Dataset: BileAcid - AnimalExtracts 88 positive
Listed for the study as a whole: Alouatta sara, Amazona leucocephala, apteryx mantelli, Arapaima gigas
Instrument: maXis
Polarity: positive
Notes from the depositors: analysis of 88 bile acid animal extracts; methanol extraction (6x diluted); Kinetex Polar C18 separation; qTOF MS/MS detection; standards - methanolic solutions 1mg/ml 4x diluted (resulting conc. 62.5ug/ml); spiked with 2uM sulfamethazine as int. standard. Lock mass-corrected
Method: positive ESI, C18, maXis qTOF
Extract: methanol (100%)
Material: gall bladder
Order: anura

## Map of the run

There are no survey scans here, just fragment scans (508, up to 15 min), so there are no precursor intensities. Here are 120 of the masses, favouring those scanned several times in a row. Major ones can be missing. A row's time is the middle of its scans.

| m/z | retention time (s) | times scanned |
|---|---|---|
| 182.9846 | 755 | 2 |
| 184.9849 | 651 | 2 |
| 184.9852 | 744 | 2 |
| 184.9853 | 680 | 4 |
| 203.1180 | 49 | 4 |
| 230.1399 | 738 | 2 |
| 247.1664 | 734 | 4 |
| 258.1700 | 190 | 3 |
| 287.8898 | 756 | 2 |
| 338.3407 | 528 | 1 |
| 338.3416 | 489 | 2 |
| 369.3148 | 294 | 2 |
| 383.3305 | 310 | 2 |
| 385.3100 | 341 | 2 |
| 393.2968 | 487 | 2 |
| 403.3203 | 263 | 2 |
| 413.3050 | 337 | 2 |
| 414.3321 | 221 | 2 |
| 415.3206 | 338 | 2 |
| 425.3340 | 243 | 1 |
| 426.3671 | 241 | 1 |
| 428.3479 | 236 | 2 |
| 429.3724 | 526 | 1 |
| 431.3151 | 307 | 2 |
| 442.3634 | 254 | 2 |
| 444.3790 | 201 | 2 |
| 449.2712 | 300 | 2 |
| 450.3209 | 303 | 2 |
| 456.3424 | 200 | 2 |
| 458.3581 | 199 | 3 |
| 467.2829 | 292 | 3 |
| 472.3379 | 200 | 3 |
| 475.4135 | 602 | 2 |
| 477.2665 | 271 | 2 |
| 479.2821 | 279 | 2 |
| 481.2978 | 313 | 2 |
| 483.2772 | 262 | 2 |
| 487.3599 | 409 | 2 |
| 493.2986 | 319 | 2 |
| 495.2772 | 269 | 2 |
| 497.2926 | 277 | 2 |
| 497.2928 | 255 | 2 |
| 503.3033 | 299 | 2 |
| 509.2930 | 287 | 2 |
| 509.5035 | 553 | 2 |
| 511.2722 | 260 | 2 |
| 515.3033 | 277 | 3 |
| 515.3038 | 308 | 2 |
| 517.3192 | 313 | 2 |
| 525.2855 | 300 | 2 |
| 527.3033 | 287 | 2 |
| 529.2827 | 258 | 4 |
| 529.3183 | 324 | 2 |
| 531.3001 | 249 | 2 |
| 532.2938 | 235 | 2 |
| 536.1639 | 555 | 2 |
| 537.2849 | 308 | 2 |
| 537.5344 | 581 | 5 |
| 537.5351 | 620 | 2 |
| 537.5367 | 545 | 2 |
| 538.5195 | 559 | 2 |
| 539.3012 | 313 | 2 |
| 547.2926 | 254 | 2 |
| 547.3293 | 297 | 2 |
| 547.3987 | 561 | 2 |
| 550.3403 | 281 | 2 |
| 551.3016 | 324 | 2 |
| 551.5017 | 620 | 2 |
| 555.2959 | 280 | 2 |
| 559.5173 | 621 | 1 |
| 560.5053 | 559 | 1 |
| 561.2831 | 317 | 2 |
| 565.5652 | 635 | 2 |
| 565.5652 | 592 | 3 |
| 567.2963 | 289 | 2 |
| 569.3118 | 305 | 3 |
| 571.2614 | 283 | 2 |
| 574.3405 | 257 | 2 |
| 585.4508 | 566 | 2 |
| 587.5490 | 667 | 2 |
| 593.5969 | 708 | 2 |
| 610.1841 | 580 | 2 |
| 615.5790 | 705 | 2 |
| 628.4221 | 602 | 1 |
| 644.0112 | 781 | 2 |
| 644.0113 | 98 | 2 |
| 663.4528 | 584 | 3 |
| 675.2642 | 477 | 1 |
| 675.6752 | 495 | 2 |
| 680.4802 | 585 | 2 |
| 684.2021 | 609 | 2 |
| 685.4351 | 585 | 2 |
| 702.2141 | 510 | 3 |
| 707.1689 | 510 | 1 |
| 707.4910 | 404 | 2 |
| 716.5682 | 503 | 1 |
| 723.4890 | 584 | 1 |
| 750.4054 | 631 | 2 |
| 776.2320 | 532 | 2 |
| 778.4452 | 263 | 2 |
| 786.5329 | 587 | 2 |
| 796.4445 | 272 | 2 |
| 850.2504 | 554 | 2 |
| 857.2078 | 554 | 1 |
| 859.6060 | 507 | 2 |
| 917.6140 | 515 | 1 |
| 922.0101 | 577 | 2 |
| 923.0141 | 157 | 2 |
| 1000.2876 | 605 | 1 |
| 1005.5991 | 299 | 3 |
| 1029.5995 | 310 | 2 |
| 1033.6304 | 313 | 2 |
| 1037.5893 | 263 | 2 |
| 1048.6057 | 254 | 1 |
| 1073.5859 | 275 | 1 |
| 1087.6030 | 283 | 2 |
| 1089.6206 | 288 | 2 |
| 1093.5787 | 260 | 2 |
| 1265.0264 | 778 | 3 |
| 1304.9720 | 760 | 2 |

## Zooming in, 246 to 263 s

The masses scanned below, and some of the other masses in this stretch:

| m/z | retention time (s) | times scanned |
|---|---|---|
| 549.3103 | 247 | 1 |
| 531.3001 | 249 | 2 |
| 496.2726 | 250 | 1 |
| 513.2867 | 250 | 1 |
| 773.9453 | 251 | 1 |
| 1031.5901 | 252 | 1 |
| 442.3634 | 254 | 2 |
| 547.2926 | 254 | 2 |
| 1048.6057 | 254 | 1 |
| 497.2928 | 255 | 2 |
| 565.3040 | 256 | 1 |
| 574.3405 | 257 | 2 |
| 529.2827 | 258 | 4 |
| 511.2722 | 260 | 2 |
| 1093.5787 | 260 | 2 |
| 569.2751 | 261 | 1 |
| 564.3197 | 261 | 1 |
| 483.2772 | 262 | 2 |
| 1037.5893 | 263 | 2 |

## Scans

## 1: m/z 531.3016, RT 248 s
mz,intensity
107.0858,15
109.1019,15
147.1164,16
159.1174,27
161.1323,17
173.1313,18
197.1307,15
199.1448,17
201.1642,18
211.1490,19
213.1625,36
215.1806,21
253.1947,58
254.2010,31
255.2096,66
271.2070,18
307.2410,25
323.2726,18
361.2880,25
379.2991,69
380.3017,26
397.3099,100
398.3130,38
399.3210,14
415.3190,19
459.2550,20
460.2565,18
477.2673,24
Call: Small ions: 161.1323 C12H17+, 147.1164 C11H15+, 107.0858 C8H11+. No confident formula. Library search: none.

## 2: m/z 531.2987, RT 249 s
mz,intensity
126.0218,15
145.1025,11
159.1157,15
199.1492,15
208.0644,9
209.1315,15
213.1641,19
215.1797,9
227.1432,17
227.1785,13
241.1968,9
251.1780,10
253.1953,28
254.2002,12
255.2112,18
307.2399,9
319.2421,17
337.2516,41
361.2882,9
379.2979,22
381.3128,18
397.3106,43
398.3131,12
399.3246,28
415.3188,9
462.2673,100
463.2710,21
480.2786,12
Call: Best ion formula, uncertain: C27H47O8S+. A better scan would help confirm this.

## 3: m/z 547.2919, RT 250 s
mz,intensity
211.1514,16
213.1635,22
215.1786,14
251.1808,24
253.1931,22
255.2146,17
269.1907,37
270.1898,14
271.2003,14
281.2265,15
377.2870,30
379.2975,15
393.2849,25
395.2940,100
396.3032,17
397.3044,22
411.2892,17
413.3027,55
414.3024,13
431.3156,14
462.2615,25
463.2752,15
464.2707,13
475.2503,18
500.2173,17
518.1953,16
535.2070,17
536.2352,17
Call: Best ion formula, uncertain: C27H47O9S+.

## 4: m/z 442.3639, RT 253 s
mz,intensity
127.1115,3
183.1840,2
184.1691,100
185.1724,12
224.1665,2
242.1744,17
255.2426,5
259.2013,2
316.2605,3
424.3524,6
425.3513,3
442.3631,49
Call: Formula C24H47N3O4 ([M+H]+), rings plus double bonds: 3. No structure assigned.
Peak assignments: 442.3631 precursor; 424.3524 C24H46N3O3+ (H2O lost); 255.2426 C15H31N2O+; 242.1744 C13H24NO3+; 184.1691 C11H22NO+

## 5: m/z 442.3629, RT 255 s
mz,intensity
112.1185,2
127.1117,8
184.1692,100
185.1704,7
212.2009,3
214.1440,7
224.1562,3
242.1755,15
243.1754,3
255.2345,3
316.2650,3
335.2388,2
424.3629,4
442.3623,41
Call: Small ions: 127.1117 C8H15O+. Formula candidates: C24H48N3O4+, score 0.20. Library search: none.

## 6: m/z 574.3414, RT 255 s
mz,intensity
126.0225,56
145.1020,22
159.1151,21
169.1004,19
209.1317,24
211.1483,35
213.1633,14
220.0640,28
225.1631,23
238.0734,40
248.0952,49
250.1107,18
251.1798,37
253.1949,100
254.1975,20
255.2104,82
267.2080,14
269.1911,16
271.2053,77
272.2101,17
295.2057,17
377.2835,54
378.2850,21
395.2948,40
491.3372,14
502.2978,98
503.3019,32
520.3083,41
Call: [M+H]+ of C29H51NO8S; probably CC(CCC(O)C(C)C(=O)NCCS(=O)(=O)O)C1CCC2C3C(O)CC4CC(O)CCC4(C)C3CC(O)C12C or a near isomer. (p = 0.87).
Peak assignments: 520.3083 C29H46NO5S+ (3 H2O lost); 502.2978 C29H44NO4S+; 491.3372 C29H47O6+; 395.2948 C27H39O2+; 377.2835 C27H37O+; 295.2057 C21H27O+; 271.2053 C19H27O+; 255.2104 C19H27+; 253.1949 C19H25+; 251.1798 C19H23+; 250.1107 C10H20NO4S+; 248.0952 C10H18NO4S+; 238.0734 C8H16NO5S+; 225.1631 C17H21+; 220.0640 C8H14NO4S+; 213.1633 C16H21+; 211.1483 C16H19+; 209.1317 C16H17+; 169.1004 C13H13+; 126.0225 C2H8NO3S+

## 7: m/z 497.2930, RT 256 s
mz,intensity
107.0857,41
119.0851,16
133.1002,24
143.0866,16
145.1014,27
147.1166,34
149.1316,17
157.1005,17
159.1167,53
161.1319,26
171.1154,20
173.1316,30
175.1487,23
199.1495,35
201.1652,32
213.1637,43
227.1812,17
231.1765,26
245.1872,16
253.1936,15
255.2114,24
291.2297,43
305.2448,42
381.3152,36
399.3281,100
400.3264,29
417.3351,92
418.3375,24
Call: Neutral formula C27H48O8S ([M+H-2H2O]+); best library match CARP toxin, SMILES CC(CCCC(CO)COS(=O)(=O)O)C1CCC2C3C(O)CC4CC(O)CCC4(C)C3CC(O)C12C.
Peak assignments: 417.3351 C27H45O3+ (SO3 lost); 231.1765 C13H27OS+; 213.1637 C16H21+; 175.1487 C13H19+; 173.1316 C13H17+; 161.1319 C12H17+; 159.1167 C12H15+; 157.1005 C12H13+; 149.1316 C11H17+; 147.1166 C11H15+; 145.1014 C11H13+; 133.1002 C10H13+; 119.0851 C9H11+; 107.0857 C8H11+

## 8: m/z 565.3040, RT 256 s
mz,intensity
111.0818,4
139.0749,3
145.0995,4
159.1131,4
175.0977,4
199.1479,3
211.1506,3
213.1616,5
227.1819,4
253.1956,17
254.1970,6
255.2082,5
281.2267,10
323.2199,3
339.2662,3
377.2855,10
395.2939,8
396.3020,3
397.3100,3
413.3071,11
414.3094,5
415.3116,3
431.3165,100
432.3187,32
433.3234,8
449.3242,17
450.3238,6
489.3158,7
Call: Likely formula C27H48O10S ([M+H]+, ion C27H49O10S+).

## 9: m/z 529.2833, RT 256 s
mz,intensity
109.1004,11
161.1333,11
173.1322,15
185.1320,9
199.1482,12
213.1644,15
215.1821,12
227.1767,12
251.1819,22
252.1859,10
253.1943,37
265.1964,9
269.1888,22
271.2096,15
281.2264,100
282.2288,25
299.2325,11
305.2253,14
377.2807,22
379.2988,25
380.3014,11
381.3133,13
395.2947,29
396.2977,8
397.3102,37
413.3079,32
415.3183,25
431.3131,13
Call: Best ion formula, uncertain: C27H45O8S+. (p = 0.81).
Peak assignments: 413.3079 C24H45O3S+; 281.2264 C21H29+; 271.2096 C16H31OS+; 269.1888 C19H25O+; 253.1943 C19H25+; 251.1819 C16H27S+; 215.1821 C13H27S+; 213.1644 C16H21+; 199.1482 C15H19+; 185.1320 C14H17+; 173.1322 C13H17+; 109.1004 C8H13+

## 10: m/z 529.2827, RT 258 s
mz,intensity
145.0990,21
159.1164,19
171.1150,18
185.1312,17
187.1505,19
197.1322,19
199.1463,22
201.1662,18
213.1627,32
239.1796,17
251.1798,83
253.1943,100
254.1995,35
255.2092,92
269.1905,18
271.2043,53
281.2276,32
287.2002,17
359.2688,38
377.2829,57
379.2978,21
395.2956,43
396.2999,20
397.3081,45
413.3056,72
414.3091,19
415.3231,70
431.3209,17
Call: The ion is C27H45O8S+.

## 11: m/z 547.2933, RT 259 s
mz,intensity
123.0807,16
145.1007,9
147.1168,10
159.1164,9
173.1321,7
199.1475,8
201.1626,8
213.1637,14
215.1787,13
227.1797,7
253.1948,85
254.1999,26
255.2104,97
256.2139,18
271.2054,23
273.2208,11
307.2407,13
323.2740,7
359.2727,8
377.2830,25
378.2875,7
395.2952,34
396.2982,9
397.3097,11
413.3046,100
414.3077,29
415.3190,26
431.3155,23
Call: Elutes with scan 8, and the two masses fit one molecule, C27H48O10S, as [M+H]+ there and [M+H-H2O]+ here. The ion is then C27H47O9S+.

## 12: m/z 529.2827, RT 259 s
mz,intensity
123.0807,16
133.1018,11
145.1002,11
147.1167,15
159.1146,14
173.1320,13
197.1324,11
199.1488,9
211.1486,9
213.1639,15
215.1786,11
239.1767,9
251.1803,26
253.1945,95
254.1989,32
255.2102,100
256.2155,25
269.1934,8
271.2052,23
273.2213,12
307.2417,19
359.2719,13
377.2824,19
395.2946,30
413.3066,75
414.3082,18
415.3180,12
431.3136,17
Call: The ion is C27H45O8S+. (p = 0.98).
Peak assignments: 431.3136 C27H43O4+ (H2O4S lost); 413.3066 C24H45O3S+; 273.2213 C19H29O+; 271.2052 C19H27O+; 269.1934 C16H29OS+; 255.2102 C19H27+; 253.1945 C19H25+; 215.1786 C16H23+; 213.1639 C16H21+; 211.1486 C16H19+; 197.1324 C15H17+; 173.1320 C13H17+; 147.1167 C11H15+; 145.1002 C11H13+; 133.1018 C10H13+; 123.0807 C8H11O+

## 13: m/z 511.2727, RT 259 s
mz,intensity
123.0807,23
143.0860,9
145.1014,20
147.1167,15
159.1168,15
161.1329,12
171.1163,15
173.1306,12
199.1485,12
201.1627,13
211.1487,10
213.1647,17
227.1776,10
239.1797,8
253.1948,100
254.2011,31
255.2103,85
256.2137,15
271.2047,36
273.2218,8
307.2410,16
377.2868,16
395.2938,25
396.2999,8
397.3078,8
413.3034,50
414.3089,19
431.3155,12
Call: The ion is C27H43O7S+. (p = 0.99). Likely class: Steroids and steroid derivatives.
Peak assignments: 431.3155 C27H43O4+ (SO3 lost); 413.3034 C27H41O3+ (H2O4S lost); 377.2868 C24H41OS+; 307.2410 C23H31+; 273.2218 C19H29O+; 271.2047 C19H27O+; 255.2103 C19H27+; 253.1948 C19H25+; 239.1797 C18H23+; 211.1487 C16H19+; 201.1627 C15H21+; 199.1485 C15H19+; 171.1163 C13H15+; 161.1329 C12H17+; 159.1168 C12H15+; 147.1167 C11H15+; 145.1014 C11H13+; 143.0860 C11H11+; 123.0807 C8H11O+

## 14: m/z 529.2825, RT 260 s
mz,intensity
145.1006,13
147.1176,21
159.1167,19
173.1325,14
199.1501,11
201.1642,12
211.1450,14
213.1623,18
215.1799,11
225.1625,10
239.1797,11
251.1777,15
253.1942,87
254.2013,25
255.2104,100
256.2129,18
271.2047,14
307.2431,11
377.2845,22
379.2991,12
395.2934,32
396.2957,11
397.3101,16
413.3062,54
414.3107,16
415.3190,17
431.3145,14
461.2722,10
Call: The ion is C27H45O8S+.

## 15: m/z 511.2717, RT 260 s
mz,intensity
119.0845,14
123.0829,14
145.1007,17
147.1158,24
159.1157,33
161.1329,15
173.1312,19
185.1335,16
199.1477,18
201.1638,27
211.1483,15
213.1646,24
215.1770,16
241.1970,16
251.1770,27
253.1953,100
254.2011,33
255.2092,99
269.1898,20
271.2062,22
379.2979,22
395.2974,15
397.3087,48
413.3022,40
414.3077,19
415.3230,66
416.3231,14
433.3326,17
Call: The ion is C27H43O7S+. Another ion of the same compound would help confirm this.

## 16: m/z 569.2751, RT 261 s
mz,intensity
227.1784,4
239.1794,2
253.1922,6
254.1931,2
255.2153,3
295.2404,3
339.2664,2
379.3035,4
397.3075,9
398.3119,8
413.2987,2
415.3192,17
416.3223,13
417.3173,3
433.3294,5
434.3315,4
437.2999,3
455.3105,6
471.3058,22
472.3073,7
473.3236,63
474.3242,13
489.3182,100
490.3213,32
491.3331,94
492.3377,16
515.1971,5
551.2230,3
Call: Likely formula C27H46O9S ([M+Na]+, ion C27H46NaO9S+). (p = 0.93).
Peak assignments: 489.3182 C27H46NaO6+ (SO3 lost); 473.3236 C27H46NaO5+ (O4S lost); 471.3058 C27H44NaO5+ (H2O4S lost); 433.3294 C25H46NaO4+; 397.3075 C25H42NaO2+; 227.1784 C17H23+

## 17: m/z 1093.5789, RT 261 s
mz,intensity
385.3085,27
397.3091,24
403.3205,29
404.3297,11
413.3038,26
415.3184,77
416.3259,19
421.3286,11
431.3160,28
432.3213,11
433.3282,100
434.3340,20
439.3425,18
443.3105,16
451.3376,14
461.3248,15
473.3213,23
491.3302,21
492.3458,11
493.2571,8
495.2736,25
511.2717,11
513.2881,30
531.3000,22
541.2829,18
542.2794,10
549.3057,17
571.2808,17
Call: Comes out with scan 16, and together they fit one molecule, C27H46O9S, as [M+Na]+ there and [2M+H]+ here. From this scan alone: Best ion formula, uncertain: C53H89O23+.

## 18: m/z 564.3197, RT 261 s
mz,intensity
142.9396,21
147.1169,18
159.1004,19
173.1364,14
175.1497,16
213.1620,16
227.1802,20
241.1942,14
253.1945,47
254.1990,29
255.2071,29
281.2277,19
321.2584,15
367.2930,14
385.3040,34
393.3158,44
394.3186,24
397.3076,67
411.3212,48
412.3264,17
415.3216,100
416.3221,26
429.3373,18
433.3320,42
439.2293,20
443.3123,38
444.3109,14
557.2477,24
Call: Appears at about the same time as scan 16, and together they fit one molecule, C27H46O9S, as [M+Na]+ there and [M+NH4]+ here. The ion is then C27H50NO9S+.

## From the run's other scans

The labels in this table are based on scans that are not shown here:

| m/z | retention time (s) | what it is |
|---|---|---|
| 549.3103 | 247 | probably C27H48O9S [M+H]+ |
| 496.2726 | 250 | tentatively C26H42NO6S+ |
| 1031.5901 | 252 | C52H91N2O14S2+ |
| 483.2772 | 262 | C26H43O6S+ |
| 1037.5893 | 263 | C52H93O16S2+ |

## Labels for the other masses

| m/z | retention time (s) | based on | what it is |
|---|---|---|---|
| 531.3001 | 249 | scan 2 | tentatively C27H47O8S+ |
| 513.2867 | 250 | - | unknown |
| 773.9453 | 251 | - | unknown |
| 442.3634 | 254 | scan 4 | probably C24H47N3O4 [M+H]+ |
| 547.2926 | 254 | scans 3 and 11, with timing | probably [M+H-H2O]+ of the molecule that gives 565.3040 (C27H48O10S) |
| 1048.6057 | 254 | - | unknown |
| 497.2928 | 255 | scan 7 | putatively CARP toxin, C27H48O8S [M+H-2H2O]+ |
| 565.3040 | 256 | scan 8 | probably C27H48O10S [M+H]+ |
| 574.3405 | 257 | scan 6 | likely CC(CCC(O)C(C)C(=O)NCCS(=O)(=O)O)C1CCC2C3C(O)CC4CC(O)CCC4(C)C3CC(O)C12C or an isomer, C29H51NO8S [M+H]+ |
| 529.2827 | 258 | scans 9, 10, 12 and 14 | tentatively C27H45O8S+ |
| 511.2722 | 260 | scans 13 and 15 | C27H43O7S+ |
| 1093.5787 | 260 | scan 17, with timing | tentatively C53H89O23+, though it may just be [2M+H]+ of the molecule that gives 569.2751 (C27H46O9S) |
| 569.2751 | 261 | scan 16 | probably C27H46O9S [M+Na]+ |
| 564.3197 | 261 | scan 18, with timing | probably [M+NH4]+ of the molecule that gives 569.2751 (C27H46O9S) |

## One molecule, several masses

- At 256 s, 2 masses probably come from one molecule, C27H48O10S: 565.3040 [M+H]+ and 547.2926 [M+H-H2O]+.
- At 261 s, 2 masses probably come from one molecule, C27H46O9S: 569.2751 [M+Na]+ and 564.3197 [M+NH4]+.